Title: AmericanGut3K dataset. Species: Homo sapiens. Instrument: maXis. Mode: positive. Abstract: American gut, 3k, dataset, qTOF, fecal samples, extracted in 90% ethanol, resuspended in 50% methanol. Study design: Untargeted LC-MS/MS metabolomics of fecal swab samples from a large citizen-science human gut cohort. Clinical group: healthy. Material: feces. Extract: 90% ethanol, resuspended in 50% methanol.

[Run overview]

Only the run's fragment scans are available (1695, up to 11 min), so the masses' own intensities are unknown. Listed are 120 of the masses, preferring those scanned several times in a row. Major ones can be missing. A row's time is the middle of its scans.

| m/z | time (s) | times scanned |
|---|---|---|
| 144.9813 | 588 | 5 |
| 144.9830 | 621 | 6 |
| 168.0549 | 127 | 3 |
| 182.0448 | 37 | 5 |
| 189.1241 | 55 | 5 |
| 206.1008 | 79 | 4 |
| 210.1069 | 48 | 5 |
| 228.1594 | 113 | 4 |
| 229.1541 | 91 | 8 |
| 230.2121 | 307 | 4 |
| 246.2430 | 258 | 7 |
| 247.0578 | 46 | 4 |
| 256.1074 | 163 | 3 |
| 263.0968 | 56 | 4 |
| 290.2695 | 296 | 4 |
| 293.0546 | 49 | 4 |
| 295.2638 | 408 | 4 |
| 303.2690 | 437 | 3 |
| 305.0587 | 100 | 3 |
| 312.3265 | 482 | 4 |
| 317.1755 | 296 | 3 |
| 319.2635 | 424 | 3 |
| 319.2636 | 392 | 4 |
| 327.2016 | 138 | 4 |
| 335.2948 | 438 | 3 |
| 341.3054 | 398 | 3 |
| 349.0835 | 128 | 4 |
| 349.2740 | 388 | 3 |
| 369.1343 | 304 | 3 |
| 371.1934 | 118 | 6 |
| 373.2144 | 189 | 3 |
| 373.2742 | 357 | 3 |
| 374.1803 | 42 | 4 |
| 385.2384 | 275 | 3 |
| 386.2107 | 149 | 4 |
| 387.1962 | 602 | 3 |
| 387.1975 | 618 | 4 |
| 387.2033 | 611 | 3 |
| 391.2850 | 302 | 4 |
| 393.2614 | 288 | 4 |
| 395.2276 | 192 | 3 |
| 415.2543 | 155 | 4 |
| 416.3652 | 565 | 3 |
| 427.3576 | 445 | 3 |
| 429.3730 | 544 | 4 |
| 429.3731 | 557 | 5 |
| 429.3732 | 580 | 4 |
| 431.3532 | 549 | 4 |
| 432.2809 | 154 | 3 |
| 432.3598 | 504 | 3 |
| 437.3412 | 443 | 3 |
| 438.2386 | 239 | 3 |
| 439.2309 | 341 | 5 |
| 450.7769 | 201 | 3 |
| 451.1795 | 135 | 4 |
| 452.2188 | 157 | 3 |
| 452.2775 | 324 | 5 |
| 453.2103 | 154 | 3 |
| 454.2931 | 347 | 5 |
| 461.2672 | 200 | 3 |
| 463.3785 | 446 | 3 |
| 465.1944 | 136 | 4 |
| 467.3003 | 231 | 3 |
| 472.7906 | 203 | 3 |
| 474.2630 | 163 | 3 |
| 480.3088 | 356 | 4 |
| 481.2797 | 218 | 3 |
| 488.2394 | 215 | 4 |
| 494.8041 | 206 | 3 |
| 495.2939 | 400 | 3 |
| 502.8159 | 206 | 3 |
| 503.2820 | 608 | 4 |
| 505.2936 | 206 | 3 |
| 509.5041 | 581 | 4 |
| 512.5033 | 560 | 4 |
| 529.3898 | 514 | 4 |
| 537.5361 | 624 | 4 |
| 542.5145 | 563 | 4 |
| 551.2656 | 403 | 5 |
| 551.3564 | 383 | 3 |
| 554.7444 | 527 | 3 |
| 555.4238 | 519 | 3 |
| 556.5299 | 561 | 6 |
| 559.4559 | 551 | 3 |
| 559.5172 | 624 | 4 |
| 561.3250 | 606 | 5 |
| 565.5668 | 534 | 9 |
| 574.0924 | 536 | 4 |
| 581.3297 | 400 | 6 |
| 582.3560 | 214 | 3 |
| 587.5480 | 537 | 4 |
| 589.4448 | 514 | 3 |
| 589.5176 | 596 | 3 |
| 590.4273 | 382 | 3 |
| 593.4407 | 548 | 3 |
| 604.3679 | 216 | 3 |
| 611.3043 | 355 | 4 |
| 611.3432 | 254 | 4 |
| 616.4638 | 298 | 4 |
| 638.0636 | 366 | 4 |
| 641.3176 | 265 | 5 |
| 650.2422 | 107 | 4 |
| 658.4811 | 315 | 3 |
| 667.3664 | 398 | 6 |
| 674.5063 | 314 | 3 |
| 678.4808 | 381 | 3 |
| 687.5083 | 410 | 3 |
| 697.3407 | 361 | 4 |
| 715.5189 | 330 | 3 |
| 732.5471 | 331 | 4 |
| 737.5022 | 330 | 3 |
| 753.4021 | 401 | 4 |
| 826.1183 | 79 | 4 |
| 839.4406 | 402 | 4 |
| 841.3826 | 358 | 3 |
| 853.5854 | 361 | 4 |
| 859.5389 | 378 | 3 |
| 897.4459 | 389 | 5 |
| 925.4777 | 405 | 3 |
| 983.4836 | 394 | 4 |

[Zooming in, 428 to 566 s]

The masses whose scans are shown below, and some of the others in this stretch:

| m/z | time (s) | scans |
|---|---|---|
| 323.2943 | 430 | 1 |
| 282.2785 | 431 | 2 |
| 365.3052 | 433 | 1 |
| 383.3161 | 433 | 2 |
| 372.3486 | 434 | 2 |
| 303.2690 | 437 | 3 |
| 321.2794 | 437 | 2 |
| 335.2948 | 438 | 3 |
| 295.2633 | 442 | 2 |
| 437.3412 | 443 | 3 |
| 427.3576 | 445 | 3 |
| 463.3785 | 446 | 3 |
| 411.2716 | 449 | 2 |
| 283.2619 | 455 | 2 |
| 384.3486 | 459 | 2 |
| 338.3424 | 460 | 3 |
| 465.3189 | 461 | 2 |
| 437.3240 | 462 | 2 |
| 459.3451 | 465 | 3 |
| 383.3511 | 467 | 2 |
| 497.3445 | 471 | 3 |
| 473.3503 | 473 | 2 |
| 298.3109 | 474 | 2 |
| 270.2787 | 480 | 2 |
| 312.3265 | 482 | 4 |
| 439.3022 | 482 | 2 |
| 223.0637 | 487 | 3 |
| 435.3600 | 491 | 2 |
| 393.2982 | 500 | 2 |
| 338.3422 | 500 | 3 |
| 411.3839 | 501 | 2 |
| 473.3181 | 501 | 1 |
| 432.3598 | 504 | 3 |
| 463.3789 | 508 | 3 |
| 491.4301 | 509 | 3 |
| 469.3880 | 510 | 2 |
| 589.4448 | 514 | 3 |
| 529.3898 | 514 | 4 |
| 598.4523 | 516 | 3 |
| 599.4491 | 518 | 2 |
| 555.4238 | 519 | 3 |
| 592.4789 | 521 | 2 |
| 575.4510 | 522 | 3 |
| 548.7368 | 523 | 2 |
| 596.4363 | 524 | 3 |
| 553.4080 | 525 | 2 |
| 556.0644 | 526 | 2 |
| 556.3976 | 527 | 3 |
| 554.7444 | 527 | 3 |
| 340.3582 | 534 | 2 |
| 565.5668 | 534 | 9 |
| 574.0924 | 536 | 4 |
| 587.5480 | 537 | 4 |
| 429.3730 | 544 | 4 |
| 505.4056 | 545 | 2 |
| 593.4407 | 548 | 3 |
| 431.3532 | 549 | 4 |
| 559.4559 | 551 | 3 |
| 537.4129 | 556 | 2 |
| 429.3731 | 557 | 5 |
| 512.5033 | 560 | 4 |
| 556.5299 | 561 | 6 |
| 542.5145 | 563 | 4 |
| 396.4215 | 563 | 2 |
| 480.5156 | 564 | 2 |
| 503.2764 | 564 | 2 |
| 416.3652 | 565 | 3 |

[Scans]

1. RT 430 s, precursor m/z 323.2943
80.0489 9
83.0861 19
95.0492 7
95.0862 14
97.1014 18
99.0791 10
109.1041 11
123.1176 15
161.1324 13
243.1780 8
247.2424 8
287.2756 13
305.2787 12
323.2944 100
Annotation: Composition C21H39O2+; not identified further.

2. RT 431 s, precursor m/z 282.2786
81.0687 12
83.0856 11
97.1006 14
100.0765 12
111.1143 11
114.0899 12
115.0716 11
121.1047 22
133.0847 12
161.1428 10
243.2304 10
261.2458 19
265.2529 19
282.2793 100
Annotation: Composition C18H36NO+; not identified further.

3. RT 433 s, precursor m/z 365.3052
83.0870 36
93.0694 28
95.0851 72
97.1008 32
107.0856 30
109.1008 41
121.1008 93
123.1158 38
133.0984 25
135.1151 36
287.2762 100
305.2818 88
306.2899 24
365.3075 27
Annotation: Composition C23H41O3+; not identified further. Estimated probability 1.00.
Peak formulas, by exact mass: 365.3075: C23H41O3+ (precursor); 305.2818: C21H37O+ loss of C2H4O2; 123.1158: C9H15+; 121.1008: C9H13+; 109.1008: C8H13+; 107.0856: C8H11+; 97.1008: C7H13+; 95.0851: C7H11+; 93.0694: C7H9+

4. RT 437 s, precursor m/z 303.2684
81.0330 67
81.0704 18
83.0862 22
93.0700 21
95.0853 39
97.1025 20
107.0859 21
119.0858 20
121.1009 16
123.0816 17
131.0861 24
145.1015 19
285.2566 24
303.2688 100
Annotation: Composition C21H35O+; not identified further. Estimated probability 1.00.
Peak formulas, by exact mass: 303.2688: C21H35O+ (precursor); 285.2566: C21H33+ loss of H2O; 145.1015: C11H13+; 131.0861: C10H11+; 121.1009: C9H13+; 119.0858: C9H11+; 107.0859: C8H11+; 95.0853: C7H11+; 93.0700: C7H9+; 83.0862: C6H11+; 81.0704: C6H9+; 81.0330: C5H5O+

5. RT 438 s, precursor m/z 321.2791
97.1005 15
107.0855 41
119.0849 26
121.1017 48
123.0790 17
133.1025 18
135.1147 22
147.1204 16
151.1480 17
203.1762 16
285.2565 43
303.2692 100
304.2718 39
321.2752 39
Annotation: Composition C21H37O2+; not identified further. Estimated probability 1.00.
Ranked candidates for C21H36O2 [M+H]+: 25% pregnanediol, CC(O)C1CCC2C3CCC4CC(O)CCC4(C)C3CCC12C; 10% bolasterone m, CC1CC2CC(O)CCC2(C)C2CCC3(C)C(CCC3(C)O)C12; 9% CC(O)C1CCC2C3CCC4CC(O)C(C)CC4C3CCC12C; 5% CC1CC2C(CCC3(C)C2CCC3(C)O)C2(C)CCC(O)CC12; 5% CC12CCC3C(CCC4CC(O)CCC43C)C1CCC2CCO; 46% other
Peak formulas, by exact mass: 321.2752: C21H37O2+ (precursor); 303.2692: C21H35O+ loss of H2O; 285.2565: C21H33+ loss of 2 H2O; 151.1480: C11H19+; 121.1017: C9H13+; 119.0849: C9H11+; 107.0855: C8H11+; 97.1005: C7H13+

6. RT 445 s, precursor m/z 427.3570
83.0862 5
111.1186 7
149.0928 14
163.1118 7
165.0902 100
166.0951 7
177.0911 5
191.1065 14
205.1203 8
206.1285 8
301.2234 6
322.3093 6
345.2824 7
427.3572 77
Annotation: Ion C29H47O2+, likely [M+H]+ of C29H46O2; structure open. Estimated probability 0.96. Likely class: Prenol lipids.
Ranked candidates for C29H46O2 [M+H]+: 38% CC(C)=CCCC(C)=CCCC(C)CCCC1(C)CCc2c(C)c(O)c(C)c(C)c2O1; 9% Cc1c(C)c2c(c(C)c1O)CCC(C)(CCCC(C)CC=CC(C)C=CCC(C)C)O2; 8% C=CC(C(C)CCC=C(C)CCCC(C)C)C1(C)CCc2c(C)c(O)c(C)c(C)c2O1; 45% other
Peak formulas, by exact mass: 427.3572: C29H47O2+ (precursor); 191.1065: C12H15O2+; 177.0911: C11H13O2+; 165.0902: C10H13O2+; 163.1118: C11H15O+; 83.0862: C6H11+

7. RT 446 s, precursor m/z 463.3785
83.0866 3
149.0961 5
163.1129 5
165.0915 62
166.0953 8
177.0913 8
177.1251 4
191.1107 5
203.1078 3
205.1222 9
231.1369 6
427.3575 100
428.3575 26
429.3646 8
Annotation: Tentatively Cc1c(C)c2c(c(C)c1O)CCC(C)(CCCC(C)CCCC(C)(O)CCCC(C)(C)O)O2 or a related isomer (C29H50O4, [M+H]+). Estimated probability 0.51. Likely class: Prenol lipids.
Ranked candidates for C29H50O4 [M+H]+: 37% Cc1c(C)c2c(c(C)c1O)CCC(C)(CCCC(C)CCCC(C)(O)CCCC(C)(C)O)O2; 10% CC1=C(C)C(=O)C(CCC(C)(O)CCCC(C)CCCC(C)CCCC(C)(C)O)=C(C)C1=O; 9% Cc1c(C)c2c(c(C)c1O)CCC(C)(CCCC(C)CC(O)CC(C)CCCC(C)(C)O)O2; 4% Cc1c(C)c2c(c(C)c1O)CC(O)C(C)(CCCC(C)CCCC(C)CCCC(C)CO)O2 (in silico); 40% other
Peak formulas, by exact mass: 427.3575: C29H47O2+ loss of 2 H2O; 231.1369: C15H19O2+; 205.1222: C13H17O2+; 177.0913: C11H13O2+; 165.0915: C10H13O2+; 149.0961: C10H13O+

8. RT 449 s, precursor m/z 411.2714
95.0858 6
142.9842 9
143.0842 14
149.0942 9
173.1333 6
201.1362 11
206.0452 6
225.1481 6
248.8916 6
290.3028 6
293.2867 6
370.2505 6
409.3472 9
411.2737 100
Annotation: Low-mass fragments fit 95.0858 C7H11+.

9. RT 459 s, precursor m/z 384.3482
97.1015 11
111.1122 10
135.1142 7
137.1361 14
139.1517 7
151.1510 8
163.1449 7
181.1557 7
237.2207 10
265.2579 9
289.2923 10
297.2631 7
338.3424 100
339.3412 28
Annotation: Composition C23H46NO3+; not identified further. Estimated probability 0.95.
Peak formulas, by exact mass: 338.3424: C22H44NO+ loss of CH2O2; 237.2207: C16H29O+; 97.1015: C7H13+

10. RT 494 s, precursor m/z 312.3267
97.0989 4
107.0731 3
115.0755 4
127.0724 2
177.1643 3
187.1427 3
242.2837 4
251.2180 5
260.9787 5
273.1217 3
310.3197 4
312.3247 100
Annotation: Ion formula probably C20H42NO+. A better scan would help confirm this.

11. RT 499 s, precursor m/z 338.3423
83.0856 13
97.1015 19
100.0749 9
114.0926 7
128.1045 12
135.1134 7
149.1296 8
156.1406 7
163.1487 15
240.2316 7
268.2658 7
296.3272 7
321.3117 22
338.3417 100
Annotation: Composition C22H44NO+; not identified further.

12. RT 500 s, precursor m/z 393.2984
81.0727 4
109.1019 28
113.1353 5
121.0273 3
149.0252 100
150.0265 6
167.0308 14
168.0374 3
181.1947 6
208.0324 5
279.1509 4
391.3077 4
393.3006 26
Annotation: Ion formula probably C24H41O4+. A better scan would help confirm this. Much of the strong signal is not assigned to this ion.

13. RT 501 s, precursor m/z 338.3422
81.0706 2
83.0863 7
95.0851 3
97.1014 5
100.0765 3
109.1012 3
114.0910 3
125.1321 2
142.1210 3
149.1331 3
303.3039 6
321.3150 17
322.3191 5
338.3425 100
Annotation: A weak lead: FA 22:1 amide, C22H43NO, [M+H]+. Estimated probability 0.50.
Peak formulas, by exact mass: 338.3425: C22H44NO+ (precursor); 321.3150: C22H41O+ loss of NH3; 303.3039: C22H39+ loss of H2O + NH3; 149.1331: C11H17+; 125.1321: C9H17+; 114.0910: C6H12NO+; 109.1012: C8H13+; 100.0765: C5H10NO+; 97.1014: C7H13+; 95.0851: C7H11+; 83.0863: C6H11+; 81.0706: C6H9+

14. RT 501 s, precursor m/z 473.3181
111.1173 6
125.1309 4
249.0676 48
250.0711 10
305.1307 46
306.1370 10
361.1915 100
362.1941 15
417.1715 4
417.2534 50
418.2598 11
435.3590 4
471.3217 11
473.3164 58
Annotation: Ion C29H46O3P+, likely [M+H]+ of C29H45O3P; structure open. Estimated probability 0.91.
Ranked candidates for C29H45O3P [M+H]+: 25% CC(C)(C)c1ccc(OP(C)(=O)Oc2ccc(C(C)(C)C)cc2C(C)(C)C)c(C(C)(C)C)c1; 14% bis(2,4-ditert-butylphenyl) methyl phosphite, COP(Oc1ccc(C(C)(C)C)cc1C(C)(C)C)Oc1ccc(C(C)(C)C)cc1C(C)(C)C; 11% Cc1cc(C(C)(C)C)c(OP(O)Oc2ccc(C(C)(C)C)cc2C(C)(C)C)c(C(C)(C)C)c1; 50% other
Peak formulas, by exact mass: 473.3164: C29H46O3P+ (precursor); 418.2598: C25H39O3P+•; 417.2534: C25H38O3P+ loss of C4H8; 361.1915: C21H30O3P+; 305.1307: C17H22O3P+; 249.0676: C13H14O3P+; 111.1173: C8H15+

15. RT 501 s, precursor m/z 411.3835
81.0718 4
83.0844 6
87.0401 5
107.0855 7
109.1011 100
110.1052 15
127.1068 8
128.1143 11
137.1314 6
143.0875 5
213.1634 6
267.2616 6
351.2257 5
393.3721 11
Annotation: Composition C26H51O3+; not identified further. A better scan would help confirm this. Estimated probability 0.96.
Ranked candidates for C26H50O3 [M+H]+: 13% 4-(oxolan-2-yl)butan-2-yl octadecanoate, CCCCCCCCCCCCCCCCCC(=O)OC(C)CCC1CCCO1; 4% 6-(oxiran-2-yl)hexyl octadecanoate, CCCCCCCCCCCCCCCCCC(=O)OCCCCCCC1CO1; 83% other
Peak formulas, by exact mass: 393.3721: C26H49O2+ loss of H2O; 137.1314: C10H17+; 109.1011: C8H13+; 107.0855: C8H11+; 83.0844: C6H11+

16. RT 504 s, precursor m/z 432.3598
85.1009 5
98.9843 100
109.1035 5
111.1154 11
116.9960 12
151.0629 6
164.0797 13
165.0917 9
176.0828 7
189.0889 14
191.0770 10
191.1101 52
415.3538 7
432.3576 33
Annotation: Low-mass fragments fit 165.0917 C10H13O2+, 85.1009 C6H13+.

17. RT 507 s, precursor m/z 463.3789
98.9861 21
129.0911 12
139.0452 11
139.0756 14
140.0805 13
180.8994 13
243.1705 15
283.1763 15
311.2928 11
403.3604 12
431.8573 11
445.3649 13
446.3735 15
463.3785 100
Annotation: Composition C29H51O4+; not identified further. A better scan would help confirm this.

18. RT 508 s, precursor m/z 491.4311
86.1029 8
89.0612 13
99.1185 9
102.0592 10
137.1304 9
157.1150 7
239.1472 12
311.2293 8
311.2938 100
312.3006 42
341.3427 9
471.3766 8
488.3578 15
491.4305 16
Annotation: Composition C28H59O6+; not identified further. A better scan would help confirm this. Much of the strong signal is not assigned to this ion.

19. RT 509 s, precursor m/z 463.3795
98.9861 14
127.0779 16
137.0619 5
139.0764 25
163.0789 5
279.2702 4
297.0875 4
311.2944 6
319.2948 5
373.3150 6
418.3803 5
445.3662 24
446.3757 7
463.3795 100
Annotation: Composition C29H51O4+; not identified further. A better scan would help confirm this.

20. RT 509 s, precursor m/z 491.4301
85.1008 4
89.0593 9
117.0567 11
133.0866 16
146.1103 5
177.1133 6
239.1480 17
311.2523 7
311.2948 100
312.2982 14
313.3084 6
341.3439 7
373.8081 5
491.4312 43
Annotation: Composition C28H59O6+; not identified further. A better scan would help confirm this. Much of the strong signal is not assigned to this ion.

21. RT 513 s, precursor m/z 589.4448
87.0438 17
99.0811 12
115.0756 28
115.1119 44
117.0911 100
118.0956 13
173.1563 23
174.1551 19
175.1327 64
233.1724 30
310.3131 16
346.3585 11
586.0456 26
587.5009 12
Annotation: Ion formula probably C36H61O6+. A better scan would help confirm this. Estimated probability 0.64.
Peak formulas, by exact mass: 175.1327: C9H19O3+; 117.0911: C6H13O2+; 115.1119: C7H15O+; 115.0756: C6H11O2+; 99.0811: C6H11O+; 87.0438: C4H7O2+

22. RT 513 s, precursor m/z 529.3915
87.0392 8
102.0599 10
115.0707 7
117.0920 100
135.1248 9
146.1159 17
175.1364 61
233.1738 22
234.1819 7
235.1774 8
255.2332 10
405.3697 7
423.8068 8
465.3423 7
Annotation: Ion formula probably C33H53O5+. A better scan would help confirm this.

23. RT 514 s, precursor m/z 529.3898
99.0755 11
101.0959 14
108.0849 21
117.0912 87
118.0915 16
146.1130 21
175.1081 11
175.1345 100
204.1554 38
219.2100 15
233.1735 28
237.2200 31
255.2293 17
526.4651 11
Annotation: Ion formula probably C33H53O5+. A better scan would help confirm this.

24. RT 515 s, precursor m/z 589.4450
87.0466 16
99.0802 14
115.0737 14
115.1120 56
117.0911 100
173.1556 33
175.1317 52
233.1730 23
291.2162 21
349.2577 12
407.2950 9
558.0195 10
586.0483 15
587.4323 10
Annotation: Ion formula probably C36H61O6+. A better scan would help confirm this. Estimated probability 0.70.
Peak formulas, by exact mass: 349.2577: C18H37O6+; 291.2162: C15H31O5+; 233.1730: C12H25O4+; 175.1317: C9H19O3+; 117.0911: C6H13O2+; 115.1120: C7H15O+; 99.0802: C6H11O+

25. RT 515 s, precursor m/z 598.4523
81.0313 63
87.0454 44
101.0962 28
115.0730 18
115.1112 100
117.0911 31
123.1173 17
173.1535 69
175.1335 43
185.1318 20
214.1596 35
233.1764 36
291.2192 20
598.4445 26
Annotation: Ion formula probably C30H64NO10+. A better scan would help confirm this. Estimated probability 0.75.
Peak formulas, by exact mass: 598.4445: C30H64NO10+ (precursor); 291.2192: C18H29NO2+•; 233.1764: C15H23NO+•; 214.1596: C15H20N+; 185.1318: C14H17+; 175.1335: C9H19O3+; 173.1535: C10H21O2+; 123.1173: C9H15+; 117.0911: C6H13O2+; 115.1112: C7H15O+; 101.0962: C6H13O+

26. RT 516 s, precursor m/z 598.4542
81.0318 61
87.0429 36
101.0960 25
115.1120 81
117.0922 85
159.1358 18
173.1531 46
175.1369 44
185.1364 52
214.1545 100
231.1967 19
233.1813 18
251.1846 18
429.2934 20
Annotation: Ion formula probably C30H64NO10+. A better scan would help confirm this.

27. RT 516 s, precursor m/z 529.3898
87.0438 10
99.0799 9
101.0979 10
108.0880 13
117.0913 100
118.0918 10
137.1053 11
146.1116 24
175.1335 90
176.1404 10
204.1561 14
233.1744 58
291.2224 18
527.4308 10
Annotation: Ion formula probably C33H53O5+. A better scan would help confirm this. Estimated probability 0.81.
Peak formulas, by exact mass: 233.1744: C12H25O4+; 175.1335: C9H19O3+; 117.0913: C6H13O2+; 99.0799: C6H11O+; 87.0438: C4H7O2+

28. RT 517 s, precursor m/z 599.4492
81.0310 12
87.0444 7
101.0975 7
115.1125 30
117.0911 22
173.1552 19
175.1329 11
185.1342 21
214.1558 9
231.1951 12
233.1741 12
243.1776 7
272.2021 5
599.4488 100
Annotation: Ion formula probably C32H64NaO8+. A better scan would help confirm this. Estimated probability 0.74.
Peak formulas, by exact mass: 599.4488: C32H64NaO8+ (precursor); 233.1741: C12H25O4+; 231.1951: C13H27O3+; 175.1329: C9H19O3+; 117.0911: C6H13O2+; 115.1125: C7H15O+; 87.0444: C4H7O2+; 81.0310: C3H6NaO+

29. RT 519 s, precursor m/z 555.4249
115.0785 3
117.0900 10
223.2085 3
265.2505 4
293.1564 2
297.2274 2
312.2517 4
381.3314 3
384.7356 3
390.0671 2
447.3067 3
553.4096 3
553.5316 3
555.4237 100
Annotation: Composition C30H60NaO7+; not identified further. A better scan would help confirm this.

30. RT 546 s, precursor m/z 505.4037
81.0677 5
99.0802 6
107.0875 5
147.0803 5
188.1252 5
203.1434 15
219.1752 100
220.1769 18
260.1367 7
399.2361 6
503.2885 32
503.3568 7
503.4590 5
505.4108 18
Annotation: Ion formula probably C35H53O2+. Estimated probability 0.58.
Peak formulas, by exact mass: 219.1752: C15H23O+; 203.1434: C14H19O+; 147.0803: C10H11O+; 99.0802: C6H11O+

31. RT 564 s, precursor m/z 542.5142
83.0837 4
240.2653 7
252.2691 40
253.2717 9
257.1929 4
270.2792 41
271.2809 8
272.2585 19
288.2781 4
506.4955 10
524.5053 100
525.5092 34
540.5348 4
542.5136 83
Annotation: Ion C33H68NO4+, likely [M+H]+ of C33H67NO4; structure open. Estimated probability 0.96. Likely class: Sphingolipids.
Peak formulas, by exact mass: 542.5136: C33H68NO4+ (precursor); 524.5053: C33H66NO3+ loss of H2O; 272.2585: C16H34NO2+; 270.2792: C17H36NO+; 252.2691: C17H34N+

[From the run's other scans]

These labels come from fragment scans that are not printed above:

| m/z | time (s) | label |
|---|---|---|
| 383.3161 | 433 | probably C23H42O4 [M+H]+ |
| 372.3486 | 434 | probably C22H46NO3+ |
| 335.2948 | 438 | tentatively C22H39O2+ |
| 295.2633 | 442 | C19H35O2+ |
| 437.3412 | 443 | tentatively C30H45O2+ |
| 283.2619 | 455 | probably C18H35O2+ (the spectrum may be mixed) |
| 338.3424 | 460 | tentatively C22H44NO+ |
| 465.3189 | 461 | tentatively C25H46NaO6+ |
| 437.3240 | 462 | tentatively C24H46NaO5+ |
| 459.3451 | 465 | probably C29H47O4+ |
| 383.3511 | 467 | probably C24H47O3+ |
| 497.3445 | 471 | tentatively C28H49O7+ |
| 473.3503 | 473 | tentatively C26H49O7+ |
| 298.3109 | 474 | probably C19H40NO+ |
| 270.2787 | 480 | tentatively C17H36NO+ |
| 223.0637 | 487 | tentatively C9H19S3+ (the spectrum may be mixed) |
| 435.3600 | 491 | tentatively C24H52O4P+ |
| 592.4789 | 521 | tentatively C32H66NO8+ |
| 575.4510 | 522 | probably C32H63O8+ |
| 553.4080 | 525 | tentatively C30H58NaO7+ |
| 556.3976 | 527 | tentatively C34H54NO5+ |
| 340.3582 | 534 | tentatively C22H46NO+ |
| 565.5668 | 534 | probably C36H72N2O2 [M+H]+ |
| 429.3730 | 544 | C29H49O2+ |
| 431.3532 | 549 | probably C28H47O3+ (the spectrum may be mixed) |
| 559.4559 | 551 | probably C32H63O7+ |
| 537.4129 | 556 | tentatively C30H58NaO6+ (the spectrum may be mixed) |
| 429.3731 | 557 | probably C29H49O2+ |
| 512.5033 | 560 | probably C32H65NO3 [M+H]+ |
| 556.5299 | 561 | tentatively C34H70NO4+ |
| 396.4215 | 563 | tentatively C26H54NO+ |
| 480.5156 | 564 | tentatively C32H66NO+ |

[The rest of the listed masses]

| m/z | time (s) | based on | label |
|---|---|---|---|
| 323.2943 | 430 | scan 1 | probably C21H39O2+ |
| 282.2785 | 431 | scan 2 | probably C18H36NO+ |
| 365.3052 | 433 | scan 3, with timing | probably [M+H-H2O]+ of the molecule that gives 383.3161 (C23H42O4) |
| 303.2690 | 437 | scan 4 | C21H35O+ |
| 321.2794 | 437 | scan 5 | C21H37O2+ |
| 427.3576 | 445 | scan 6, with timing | probably [M+H-2H2O]+ of the molecule that gives 463.3785 (C29H50O4) |
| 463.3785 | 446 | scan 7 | tentatively Cc1c(C)c2c(c(C)c1O)CCC(C)(CCCC(C)CCCC(C)(O)CCCC(C)(C)O)O2 or an isomer, C29H50O4 [M+H]+ |
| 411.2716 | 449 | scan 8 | unlabelled |
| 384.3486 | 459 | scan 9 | C23H46NO3+ |
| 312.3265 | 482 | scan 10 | tentatively C20H42NO+ |
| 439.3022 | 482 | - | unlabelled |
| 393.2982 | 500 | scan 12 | tentatively C24H41O4+ (the spectrum may be mixed) |
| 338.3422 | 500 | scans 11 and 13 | tentatively FA 22:1 amide, C22H43NO [M+H]+, usually a lab contaminant |
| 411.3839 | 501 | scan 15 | probably C26H51O3+ |
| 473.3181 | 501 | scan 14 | probably C29H45O3P [M+H]+ |
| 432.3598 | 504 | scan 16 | unlabelled |
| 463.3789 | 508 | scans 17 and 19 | probably C29H51O4+ |
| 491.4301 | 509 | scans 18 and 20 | probably C28H59O6+ (the spectrum may be mixed) |
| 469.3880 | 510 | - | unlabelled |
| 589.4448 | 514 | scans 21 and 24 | tentatively C36H61O6+ |
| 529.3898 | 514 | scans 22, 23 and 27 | tentatively C33H53O5+ |
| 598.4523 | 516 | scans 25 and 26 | tentatively C30H64NO10+ |
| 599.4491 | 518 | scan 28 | tentatively C32H64NaO8+ |
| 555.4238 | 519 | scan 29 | probably C30H60NaO7+ |
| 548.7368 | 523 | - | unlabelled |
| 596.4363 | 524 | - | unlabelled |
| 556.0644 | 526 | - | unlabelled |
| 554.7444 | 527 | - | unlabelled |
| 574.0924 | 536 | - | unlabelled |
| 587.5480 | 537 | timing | probably [M+Na]+ of the molecule that gives 565.5668 (C36H72N2O2) |
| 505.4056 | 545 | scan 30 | tentatively C35H53O2+ |
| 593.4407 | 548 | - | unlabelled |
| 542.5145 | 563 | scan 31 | probably C33H67NO4 [M+H]+ |
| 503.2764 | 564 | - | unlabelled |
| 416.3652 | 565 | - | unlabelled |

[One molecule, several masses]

- At 433 s, 2 masses probably come from one molecule, C23H42O4: 383.3161 [M+H]+ and 365.3052 [M+H-H2O]+.
- At 446 s, 2 masses probably come from one molecule, tentatively Cc1c(C)c2c(c(C)c1O)CCC(C)(CCCC(C)CCCC(C)(O)CCCC(C)(C)O)O2 or an isomer (C29H50O4): 463.3785 [M+H]+ and 427.3576 [M+H-2H2O]+.
- At 534 s, 2 masses probably come from one molecule, C36H72N2O2: 565.5668 [M+H]+ and 587.5480 [M+Na]+.